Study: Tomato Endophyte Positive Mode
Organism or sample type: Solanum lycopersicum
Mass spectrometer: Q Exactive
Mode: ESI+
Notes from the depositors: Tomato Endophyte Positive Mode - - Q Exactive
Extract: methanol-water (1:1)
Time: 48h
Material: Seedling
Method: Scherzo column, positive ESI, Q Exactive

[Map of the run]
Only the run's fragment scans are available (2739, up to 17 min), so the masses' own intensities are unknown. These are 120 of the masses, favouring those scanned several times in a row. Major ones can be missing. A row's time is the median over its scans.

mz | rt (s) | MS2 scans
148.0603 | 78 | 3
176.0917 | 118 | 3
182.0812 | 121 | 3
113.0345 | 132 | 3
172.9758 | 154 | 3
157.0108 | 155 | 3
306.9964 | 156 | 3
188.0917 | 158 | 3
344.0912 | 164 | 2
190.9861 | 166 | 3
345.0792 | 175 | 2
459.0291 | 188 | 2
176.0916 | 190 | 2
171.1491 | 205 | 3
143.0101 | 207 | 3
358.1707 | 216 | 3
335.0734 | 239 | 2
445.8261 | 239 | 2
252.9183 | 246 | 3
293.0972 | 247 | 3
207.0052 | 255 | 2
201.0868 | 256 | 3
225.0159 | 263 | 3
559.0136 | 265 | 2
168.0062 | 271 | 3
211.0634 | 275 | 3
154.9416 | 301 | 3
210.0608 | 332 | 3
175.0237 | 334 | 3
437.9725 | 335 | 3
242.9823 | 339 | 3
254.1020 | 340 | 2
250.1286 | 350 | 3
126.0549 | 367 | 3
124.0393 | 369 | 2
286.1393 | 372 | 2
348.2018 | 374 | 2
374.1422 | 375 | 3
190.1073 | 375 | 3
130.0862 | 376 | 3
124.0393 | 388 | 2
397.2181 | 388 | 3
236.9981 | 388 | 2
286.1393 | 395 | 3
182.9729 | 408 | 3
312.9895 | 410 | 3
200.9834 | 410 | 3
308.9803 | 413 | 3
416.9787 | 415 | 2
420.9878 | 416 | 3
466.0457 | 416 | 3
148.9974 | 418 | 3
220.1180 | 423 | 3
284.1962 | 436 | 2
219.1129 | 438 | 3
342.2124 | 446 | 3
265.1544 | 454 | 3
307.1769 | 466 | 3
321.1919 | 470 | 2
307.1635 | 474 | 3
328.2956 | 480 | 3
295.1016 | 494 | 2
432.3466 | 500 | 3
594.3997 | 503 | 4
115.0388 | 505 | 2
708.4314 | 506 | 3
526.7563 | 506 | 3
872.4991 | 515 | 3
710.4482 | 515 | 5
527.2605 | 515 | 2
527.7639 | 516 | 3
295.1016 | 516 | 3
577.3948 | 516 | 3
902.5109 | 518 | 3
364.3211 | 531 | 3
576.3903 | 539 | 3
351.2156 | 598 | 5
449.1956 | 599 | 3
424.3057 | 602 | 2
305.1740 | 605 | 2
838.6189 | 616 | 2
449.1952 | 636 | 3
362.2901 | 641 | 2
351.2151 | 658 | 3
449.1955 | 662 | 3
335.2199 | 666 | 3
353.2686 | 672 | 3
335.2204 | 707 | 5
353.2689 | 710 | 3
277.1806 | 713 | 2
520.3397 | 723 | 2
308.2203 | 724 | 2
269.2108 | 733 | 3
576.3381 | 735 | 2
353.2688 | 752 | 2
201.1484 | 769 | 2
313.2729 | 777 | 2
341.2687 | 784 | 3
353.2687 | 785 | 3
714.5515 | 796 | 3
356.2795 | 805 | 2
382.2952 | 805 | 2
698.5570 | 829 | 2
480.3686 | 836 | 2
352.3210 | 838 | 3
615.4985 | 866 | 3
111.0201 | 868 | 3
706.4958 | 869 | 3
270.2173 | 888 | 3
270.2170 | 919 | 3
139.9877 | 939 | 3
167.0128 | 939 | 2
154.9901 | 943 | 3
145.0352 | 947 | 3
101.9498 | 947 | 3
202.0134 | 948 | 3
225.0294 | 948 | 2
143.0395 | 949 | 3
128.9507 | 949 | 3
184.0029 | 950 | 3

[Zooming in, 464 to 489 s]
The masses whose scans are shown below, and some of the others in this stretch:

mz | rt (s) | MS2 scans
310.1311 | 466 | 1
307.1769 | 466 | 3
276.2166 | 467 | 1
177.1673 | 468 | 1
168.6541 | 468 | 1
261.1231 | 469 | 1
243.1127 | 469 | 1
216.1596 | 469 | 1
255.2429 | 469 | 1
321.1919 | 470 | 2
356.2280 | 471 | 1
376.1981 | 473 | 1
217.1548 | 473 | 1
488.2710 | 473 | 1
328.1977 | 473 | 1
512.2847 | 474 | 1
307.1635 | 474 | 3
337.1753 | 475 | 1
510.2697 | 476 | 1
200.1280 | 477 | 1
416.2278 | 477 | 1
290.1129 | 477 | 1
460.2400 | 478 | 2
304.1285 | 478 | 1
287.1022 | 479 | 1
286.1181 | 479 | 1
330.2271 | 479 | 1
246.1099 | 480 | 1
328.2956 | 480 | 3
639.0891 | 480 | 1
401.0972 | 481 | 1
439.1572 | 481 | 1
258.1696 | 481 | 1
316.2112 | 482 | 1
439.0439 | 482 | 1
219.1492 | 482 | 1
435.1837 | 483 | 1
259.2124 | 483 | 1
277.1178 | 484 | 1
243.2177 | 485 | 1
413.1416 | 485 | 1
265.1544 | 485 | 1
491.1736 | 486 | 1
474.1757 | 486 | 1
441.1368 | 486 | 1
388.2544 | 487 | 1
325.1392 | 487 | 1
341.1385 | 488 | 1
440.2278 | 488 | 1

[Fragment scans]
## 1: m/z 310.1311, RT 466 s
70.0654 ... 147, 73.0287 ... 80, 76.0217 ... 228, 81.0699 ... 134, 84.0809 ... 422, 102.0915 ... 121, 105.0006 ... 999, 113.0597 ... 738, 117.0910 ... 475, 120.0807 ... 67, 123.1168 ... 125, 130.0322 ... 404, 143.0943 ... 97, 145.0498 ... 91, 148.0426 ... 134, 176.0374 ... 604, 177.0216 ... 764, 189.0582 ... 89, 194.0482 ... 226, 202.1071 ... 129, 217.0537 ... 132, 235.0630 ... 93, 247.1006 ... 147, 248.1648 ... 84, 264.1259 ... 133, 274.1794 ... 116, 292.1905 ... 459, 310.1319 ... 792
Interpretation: Formula only (level 4): C12H23NO6S, [M+H]+.
Fragment ions: 70.0654 C4H8N+; 73.0287 C3H5O2+; 76.0217 C2H6NS+; 81.0699 C6H9+; 84.0809 C5H10N+; 102.0915 C5H12NO+; 105.0006 C3H5O2S+; 113.0597 C6H9O2+; 117.0910 C6H13O2+; 120.0807 C8H10N+; 123.1168 C9H15+; 130.0322 C5H8NOS+; 145.0498 C6H9O4+; 148.0426 C5H10NO2S+; 176.0374 C6H10NO3S+; 177.0216 C6H9O4S+; 189.0582 C8H13O3S+; 194.0482 C6H12NO4S+; 202.1071 C9H16NO4+; 217.0537 C9H13O4S+; 235.0630 C9H15O5S+; 247.1006 C11H19O4S+; 264.1259 C11H22NO4S+; 310.1319 C12H24NO6S+ precursor

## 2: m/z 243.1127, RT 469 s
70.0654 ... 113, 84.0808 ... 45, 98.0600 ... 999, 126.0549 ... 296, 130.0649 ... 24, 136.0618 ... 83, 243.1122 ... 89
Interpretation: The ion is C14H15N2O2+. (p = 1.00).
Fragment ions: 70.0654 C4H8N+; 84.0808 C5H10N+; 98.0600 C5H8NO+; 126.0549 C6H8NO2+; 243.1122 C14H15N2O2+ precursor

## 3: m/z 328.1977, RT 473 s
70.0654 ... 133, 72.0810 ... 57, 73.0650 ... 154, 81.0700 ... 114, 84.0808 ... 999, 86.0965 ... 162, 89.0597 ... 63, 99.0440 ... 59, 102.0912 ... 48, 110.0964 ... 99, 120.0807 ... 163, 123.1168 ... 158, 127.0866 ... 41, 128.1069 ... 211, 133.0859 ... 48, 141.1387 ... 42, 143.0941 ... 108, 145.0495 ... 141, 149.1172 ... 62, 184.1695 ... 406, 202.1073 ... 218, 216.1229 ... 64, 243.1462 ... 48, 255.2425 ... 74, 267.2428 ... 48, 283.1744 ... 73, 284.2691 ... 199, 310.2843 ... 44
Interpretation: Best ion formula, uncertain: C14H26N5O4+. This ion alone may not settle the call. (p = 0.53).
Fragment ions: 70.0654 C4H8N+; 72.0810 C4H10N+; 73.0650 C4H9O+; 81.0700 C6H9+; 84.0808 C5H10N+; 86.0965 C5H12N+; 99.0440 C5H7O2+; 102.0912 C5H12NO+; 110.0964 C7H12N+; 120.0807 C8H10N+; 123.1168 C9H15+; 127.0866 C6H11N2O+; 128.1069 C7H14NO+; 141.1387 C8H17N2+; 145.0495 C6H9O4+; 149.1172 C7H17O3+; 184.1695 C11H22NO+; 202.1073 C9H16NO4+; 216.1229 C10H18NO4+

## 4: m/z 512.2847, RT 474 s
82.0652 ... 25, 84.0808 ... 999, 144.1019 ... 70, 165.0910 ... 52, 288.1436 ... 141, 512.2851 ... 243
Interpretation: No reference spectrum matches. Ranked ion formulas (unconfirmed): C26H42NO9+, score 0.87. Assuming C26H42NO9+: fragment formulas: 288.1436 C13H22NO6+, 165.0910 C10H13O2+.

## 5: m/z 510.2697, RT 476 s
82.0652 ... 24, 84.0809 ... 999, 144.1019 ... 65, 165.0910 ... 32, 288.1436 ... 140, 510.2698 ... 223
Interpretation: Best ion formula, uncertain: C26H40NO9+. This ion alone may not settle the call. (p = 0.71).
Fragment ions: 84.0809 C5H10N+; 144.1019 C7H14NO2+; 288.1436 C13H22NO6+; 510.2698 C26H40NO9+ precursor

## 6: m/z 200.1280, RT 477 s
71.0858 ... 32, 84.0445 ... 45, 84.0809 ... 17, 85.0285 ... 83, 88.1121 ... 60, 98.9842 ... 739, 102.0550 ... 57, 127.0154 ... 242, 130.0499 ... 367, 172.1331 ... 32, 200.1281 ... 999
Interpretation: The ion is C10H18NO3+. This ion alone may not settle the call.

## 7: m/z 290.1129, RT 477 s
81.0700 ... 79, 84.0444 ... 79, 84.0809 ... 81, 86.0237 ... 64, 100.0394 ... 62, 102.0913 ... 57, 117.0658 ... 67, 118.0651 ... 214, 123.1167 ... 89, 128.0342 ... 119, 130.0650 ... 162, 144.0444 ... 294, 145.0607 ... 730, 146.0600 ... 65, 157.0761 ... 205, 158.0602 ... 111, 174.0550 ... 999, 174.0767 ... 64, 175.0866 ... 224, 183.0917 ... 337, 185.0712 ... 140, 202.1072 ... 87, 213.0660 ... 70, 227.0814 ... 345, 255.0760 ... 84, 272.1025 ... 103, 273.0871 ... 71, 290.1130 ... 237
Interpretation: Ion C14H16N3O4+, likely [M+H]+ of C14H15N3O4; structure open. (p = 0.96).
Fragment ions: 81.0700 C6H9+; 84.0444 C4H6NO+; 84.0809 C5H10N+; 86.0237 C3H4NO2+; 100.0394 C4H6NO2+; 117.0658 C4H9N2O2+; 118.0651 C8H8N+; 128.0342 C5H6NO3+; 130.0650 C9H8N+; 144.0444 C9H6NO+; 145.0607 C5H9N2O3+; 146.0600 C9H8NO+; 157.0761 C10H9N2+; 158.0602 C10H8NO+; 174.0550 C10H8NO2+; 174.0767 C7H12NO4+; 175.0866 C10H11N2O+; 183.0917 C12H11N2+; 185.0712 C11H9N2O+; 213.0660 C12H9N2O2+; 227.0814 C13H11N2O2+; 255.0760 C14H11N2O3+; 272.1025 C14H14N3O3+; 273.0871 C14H13N2O4+; 290.1130 C14H16N3O4+ precursor

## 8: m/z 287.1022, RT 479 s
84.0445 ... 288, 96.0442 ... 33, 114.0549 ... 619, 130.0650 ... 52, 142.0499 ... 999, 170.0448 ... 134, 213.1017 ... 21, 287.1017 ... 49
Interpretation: Best ion formula, uncertain: C15H15N2O4+. (p = 0.82).
Fragment ions: 84.0445 C4H6NO+; 114.0549 C5H8NO2+; 130.0650 C9H8N+; 142.0499 C6H8NO3+; 170.0448 C7H8NO4+; 287.1017 C15H15N2O4+ precursor

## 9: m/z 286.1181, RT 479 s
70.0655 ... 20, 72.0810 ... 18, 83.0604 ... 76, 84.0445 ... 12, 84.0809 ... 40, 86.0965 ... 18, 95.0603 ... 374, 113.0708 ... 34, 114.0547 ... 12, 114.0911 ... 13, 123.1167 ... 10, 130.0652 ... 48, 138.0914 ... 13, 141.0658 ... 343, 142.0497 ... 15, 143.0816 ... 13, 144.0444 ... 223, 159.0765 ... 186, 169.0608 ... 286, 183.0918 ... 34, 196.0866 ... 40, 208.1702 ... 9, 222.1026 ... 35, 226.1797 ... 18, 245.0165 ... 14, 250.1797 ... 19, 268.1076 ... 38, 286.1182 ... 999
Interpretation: Best ion formula, uncertain: C15H16N3O3+. (p = 0.53).
Fragment ions: 70.0655 C4H8N+; 72.0810 C4H10N+; 83.0604 C4H7N2+; 84.0809 C5H10N+; 95.0603 C5H7N2+; 113.0708 C5H9N2O+; 130.0652 C9H8N+; 141.0658 C6H9N2O2+; 142.0497 C6H8NO3+; 144.0444 C9H6NO+; 159.0765 C6H11N2O3+; 169.0608 C7H9N2O3+; 183.0918 C12H11N2+; 196.0866 C12H10N3+; 222.1026 C14H12N3+; 268.1076 C15H14N3O2+; 286.1182 C15H16N3O3+ precursor

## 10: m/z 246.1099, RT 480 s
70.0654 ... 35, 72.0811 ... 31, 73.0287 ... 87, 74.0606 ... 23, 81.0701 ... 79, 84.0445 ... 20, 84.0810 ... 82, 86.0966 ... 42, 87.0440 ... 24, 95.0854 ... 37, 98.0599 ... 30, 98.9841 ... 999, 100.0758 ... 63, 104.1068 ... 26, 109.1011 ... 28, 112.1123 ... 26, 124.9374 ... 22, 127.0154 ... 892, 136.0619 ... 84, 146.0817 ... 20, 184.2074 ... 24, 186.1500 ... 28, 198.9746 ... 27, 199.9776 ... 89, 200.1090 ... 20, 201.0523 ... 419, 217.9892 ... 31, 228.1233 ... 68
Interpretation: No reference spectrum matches. Ranked ion formulas (unconfirmed): C7H21NO6P+, score 0.40. Mass differences fit C2H7N to 201.0523. Fragments with one fitting formula: 136.0619 C5H6N5+, 100.0758 C5H10NO+, 84.0810 C5H10N+, 81.0701 C6H9+, 73.0287 C3H5O2+.

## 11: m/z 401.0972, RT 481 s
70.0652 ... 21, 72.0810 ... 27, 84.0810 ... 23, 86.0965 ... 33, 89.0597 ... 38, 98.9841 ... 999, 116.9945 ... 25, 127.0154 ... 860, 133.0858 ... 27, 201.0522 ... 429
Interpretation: Best ion formula, uncertain: C10H27O12P2+. (p = 0.81).
Fragment ions: 98.9841 H4O4P+; 127.0154 C2H8O4P+; 201.0522 C5H14O6P+

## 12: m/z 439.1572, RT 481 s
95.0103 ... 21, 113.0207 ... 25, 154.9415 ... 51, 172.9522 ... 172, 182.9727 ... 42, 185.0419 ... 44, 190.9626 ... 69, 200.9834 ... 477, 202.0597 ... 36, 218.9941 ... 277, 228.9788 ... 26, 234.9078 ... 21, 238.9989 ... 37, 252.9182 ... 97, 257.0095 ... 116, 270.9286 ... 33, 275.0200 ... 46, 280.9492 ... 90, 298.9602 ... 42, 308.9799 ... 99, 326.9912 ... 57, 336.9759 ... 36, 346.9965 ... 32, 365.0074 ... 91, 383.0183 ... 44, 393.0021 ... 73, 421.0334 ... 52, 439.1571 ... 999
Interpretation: The ion is C19H28NaO10+. A better scan would help confirm this.

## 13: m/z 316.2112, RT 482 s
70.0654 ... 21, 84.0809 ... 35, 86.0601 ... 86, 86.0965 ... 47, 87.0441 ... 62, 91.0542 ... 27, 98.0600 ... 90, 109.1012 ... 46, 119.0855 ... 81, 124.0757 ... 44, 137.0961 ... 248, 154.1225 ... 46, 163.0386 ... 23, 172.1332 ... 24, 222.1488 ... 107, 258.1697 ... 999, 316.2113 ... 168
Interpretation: Best ion formula, uncertain: C16H30NO5+. (p = 0.61).
Fragment ions: 86.0601 C4H8NO+; 86.0965 C5H12N+; 87.0441 C4H7O2+; 98.0600 C5H8NO+; 109.1012 C8H13+; 119.0855 C9H11+; 124.0757 C7H10NO+; 137.0961 C9H13O+; 154.1225 C9H16NO+; 222.1488 C13H20NO2+; 258.1697 C13H24NO4+; 316.2113 C16H30NO5+ precursor

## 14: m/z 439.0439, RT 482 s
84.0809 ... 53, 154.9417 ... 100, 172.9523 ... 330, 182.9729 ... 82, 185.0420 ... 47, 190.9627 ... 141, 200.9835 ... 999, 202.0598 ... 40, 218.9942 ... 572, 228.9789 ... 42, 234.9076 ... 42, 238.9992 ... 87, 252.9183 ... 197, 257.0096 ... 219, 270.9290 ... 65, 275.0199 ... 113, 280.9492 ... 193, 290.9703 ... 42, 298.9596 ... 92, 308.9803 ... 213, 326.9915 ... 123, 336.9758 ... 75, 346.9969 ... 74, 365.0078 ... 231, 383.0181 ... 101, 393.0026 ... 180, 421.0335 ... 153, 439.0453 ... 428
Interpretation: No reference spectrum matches. No formula scored well. Mass differences fit H2O to 421.0335, C2H6O to 393.0026. Fragments with one fitting formula: 84.0809 C5H10N+.

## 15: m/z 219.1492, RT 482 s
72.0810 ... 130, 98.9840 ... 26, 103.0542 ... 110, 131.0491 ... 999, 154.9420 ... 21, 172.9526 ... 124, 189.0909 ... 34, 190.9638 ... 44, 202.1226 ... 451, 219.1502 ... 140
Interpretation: Tentatively Cinnamoyl putrescin, NCCCCNC(=O)C=Cc1ccccc1 (C13H18N2O, [M+H]+). (p = 0.66).
Fragment ions: 72.0810 C4H10N+; 103.0542 C8H7+; 131.0491 C9H7O+; 202.1226 C13H16NO+; 219.1502 C13H19N2O+ precursor
Candidates for C13H18N2O [M+H]+, with the chance of each: Cinnamoyl putrescin, NCCCCNC(=O)C=Cc1ccccc1 0.66; other 0.34

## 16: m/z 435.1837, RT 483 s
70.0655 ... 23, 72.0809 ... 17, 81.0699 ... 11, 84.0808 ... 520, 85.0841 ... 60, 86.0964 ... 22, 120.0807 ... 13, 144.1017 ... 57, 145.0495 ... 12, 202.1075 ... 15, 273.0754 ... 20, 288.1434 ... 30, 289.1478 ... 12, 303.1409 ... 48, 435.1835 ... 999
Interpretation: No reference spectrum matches. No formula scored well. Fragments with one fitting formula: 144.1017 C7H14NO2+, 84.0808 C5H10N+. Possible markers: 84.0808 (lysine or pipecolate immonium).

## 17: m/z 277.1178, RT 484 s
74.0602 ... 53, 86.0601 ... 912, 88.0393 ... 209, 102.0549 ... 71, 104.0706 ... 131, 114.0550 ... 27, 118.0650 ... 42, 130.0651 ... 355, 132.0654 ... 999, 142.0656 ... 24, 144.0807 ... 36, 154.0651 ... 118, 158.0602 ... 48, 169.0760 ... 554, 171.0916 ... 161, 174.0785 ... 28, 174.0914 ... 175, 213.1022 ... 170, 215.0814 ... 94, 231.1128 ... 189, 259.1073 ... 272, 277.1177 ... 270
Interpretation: Ion C14H17N2O4+, likely [M+H]+ of C14H16N2O4; structure open. (p = 0.99).
Fragment ions: 74.0602 C3H8NO+; 86.0601 C4H8NO+; 88.0393 C3H6NO2+; 102.0549 C4H8NO2+; 104.0706 C4H10NO2+; 118.0650 C8H8N+; 130.0651 C9H8N+; 132.0654 C5H10NO3+; 154.0651 C11H8N+; 158.0602 C10H8NO+; 169.0760 C11H9N2+; 171.0916 C11H11N2+; 174.0914 C11H12NO+; 213.1022 C13H13N2O+; 215.0814 C12H11N2O2+; 231.1128 C13H15N2O2+; 259.1073 C14H15N2O3+; 277.1177 C14H17N2O4+ precursor

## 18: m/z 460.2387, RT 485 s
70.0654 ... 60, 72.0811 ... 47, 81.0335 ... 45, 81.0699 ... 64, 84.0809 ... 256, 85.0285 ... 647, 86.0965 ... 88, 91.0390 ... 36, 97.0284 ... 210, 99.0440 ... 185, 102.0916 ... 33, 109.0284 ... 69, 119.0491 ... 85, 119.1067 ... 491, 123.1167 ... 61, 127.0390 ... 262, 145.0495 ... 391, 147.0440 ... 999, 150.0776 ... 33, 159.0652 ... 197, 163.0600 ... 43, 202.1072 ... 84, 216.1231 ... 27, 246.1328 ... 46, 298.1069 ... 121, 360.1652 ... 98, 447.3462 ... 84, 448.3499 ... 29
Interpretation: Best ion formula, uncertain: C18H38NO12+. A better scan would help confirm this. (p = 0.85).
Fragment ions: 81.0335 C5H5O+; 81.0699 C6H9+; 85.0285 C4H5O2+; 97.0284 C5H5O2+; 99.0440 C5H7O2+; 109.0284 C6H5O2+; 119.0491 C8H7O+; 119.1067 C6H15O2+; 123.1167 C9H15+; 127.0390 C6H7O3+; 145.0495 C6H9O4+; 147.0440 C9H7O2+; 159.0652 C7H11O4+; 163.0600 C6H11O5+; 202.1072 C9H16NO4+; 246.1328 C11H20NO5+; 360.1652 C16H26NO8+

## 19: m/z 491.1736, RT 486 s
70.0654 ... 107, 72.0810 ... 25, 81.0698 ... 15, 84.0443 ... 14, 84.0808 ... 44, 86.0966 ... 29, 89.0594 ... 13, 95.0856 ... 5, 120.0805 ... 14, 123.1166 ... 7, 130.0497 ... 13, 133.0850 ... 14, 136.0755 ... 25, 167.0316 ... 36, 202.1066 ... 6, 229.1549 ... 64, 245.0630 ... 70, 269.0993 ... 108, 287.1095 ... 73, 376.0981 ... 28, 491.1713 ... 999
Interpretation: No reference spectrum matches. No formula scored well. Fragments with one fitting formula: 136.0755 C8H10NO+, 130.0497 C5H8NO3+, 123.1166 C9H15+, 120.0805 C8H10N+, 89.0594 C4H9O2+, 86.0966 C5H12N+, 84.0808 C5H10N+, 84.0443 C4H6NO+, 81.0698 C6H9+, 72.0810 C4H10N+, 70.0654 C4H8N+. Possible markers: 136.0755 (tyrosine immonium), 86.0966 (leucine or isoleucine immonium), 84.0808 (lysine or pipecolate immonium).

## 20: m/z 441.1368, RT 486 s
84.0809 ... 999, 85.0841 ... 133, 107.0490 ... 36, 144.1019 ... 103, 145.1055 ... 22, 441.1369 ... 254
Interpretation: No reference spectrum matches. No formula scored well. Fragments with one fitting formula: 144.1019 C7H14NO2+, 84.0809 C5H10N+. Possible markers: 84.0809 (lysine or pipecolate immonium).

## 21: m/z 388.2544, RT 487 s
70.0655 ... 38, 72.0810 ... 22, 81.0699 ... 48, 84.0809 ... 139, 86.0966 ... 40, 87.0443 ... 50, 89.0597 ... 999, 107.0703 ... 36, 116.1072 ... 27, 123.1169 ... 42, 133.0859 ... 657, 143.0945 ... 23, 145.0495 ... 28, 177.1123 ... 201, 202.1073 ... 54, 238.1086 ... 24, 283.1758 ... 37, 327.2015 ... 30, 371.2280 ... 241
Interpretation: Likely Octaethylene glycol, OCCOCCOCCOCCOCCOCCOCCOCCO (C16H34O9, [M+NH4]+). (p = 0.88).
Fragment ions: 81.0699 C6H9+; 87.0443 C4H7O2+; 89.0597 C4H9O2+ (piece *CCOCCO); 123.1169 C9H15+; 133.0859 C6H13O3+ (piece *CCOCCOCCO); 177.1123 C8H17O4+ (piece *CCOCCOCCOCCO); 202.1073 C9H16NO4+; 371.2280 C16H35O9+
Candidates for C16H34O9 [M+NH4]+, with the chance of each: Octaethylene glycol, OCCOCCOCCOCCOCCOCCOCCOCCO 0.88; other 0.12

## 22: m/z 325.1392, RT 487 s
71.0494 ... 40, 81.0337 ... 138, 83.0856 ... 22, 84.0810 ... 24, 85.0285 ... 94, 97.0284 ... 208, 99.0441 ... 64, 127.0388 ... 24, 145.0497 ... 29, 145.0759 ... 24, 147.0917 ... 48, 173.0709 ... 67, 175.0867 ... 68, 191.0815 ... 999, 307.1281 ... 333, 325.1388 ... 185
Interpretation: Likely Quinoxalinedione + 2Methyl +, Cc1cc2[nH]c(=O)c(=O)n(CC(O)C(O)C(O)CO)c2cc1C (C15H20N2O6, [M+H]+). (p = 0.78).
Fragment ions: 81.0337 C5H5O+; 85.0285 C4H5O2+; 97.0284 C5H5O2+; 99.0441 C5H7O2+; 147.0917 C9H11N2+; 173.0709 C10H9N2O+; 175.0867 C10H11N2O+; 191.0815 C10H11N2O2+ (piece *n1c(=O)c(=O)[nH]c2cc(C)c(C)cc21); 307.1281 C15H19N2O5+; 325.1388 C15H21N2O6+ precursor
Candidates for C15H20N2O6 [M+H]+, with the chance of each: Quinoxalinedione + 2Methyl +, Cc1cc2[nH]c(=O)c(=O)n(CC(O)C(O)C(O)CO)c2cc1C 0.78; other 0.22

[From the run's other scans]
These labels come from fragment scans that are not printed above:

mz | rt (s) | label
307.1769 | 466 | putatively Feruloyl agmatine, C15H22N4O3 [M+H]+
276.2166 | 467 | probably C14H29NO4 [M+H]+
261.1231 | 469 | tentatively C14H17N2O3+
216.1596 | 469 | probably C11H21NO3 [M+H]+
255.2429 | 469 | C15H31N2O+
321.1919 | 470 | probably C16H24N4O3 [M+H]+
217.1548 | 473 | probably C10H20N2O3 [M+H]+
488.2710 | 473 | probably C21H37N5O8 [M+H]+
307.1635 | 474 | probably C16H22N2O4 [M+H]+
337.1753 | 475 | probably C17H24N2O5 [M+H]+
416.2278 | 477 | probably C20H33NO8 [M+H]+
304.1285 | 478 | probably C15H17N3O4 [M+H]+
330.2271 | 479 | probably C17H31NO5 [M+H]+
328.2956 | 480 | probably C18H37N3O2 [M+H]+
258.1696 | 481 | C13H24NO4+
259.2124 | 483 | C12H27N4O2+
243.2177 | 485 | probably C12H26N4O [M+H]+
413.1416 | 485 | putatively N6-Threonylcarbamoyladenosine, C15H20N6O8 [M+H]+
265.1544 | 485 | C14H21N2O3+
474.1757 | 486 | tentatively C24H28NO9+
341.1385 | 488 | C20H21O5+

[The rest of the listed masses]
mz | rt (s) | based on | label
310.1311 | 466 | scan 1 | probably C12H23NO6S [M+H]+
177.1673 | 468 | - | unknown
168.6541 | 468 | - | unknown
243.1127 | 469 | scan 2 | C14H15N2O2+
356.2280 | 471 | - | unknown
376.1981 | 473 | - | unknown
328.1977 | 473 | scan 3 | tentatively C14H26N5O4+
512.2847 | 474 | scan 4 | unknown
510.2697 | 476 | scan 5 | tentatively C26H40NO9+
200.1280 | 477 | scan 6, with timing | probably [M+H-NH3]+ of the molecule that gives 217.1548 (C10H20N2O3)
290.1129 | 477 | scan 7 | probably C14H15N3O4 [M+H]+
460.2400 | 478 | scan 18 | tentatively C18H38NO12+
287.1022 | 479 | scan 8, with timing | probably [M+H-NH3]+ of the molecule that gives 304.1285 (C15H17N3O4)
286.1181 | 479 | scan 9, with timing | probably [M+H-H2O]+ of the molecule that gives 304.1285 (C15H17N3O4)
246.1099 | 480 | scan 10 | unknown
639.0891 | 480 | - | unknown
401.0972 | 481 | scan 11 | tentatively C10H27O12P2+
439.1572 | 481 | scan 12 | probably C19H28NaO10+
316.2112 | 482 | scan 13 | tentatively C16H30NO5+
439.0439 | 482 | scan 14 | unknown
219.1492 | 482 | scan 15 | tentatively Cinnamoyl putrescin, C13H18N2O [M+H]+
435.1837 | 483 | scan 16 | unknown
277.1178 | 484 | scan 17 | probably C14H16N2O4 [M+H]+
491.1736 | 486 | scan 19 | unknown
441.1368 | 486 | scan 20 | unknown
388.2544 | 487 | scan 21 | likely Octaethylene glycol, C16H34O9 [M+NH4]+, usually a lab contaminant
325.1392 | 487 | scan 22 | likely Quinoxalinedione + 2Methyl +, C15H20N2O6 [M+H]+
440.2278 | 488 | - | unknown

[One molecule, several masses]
- At 473 s, 2 masses probably come from one molecule, C10H20N2O3: 217.1548 [M+H]+ and 200.1280 [M+H-NH3]+.
- At 478 s, 3 masses probably come from one molecule, C15H17N3O4: 304.1285 [M+H]+, 286.1181 [M+H-H2O]+ and 287.1022 [M+H-NH3]+.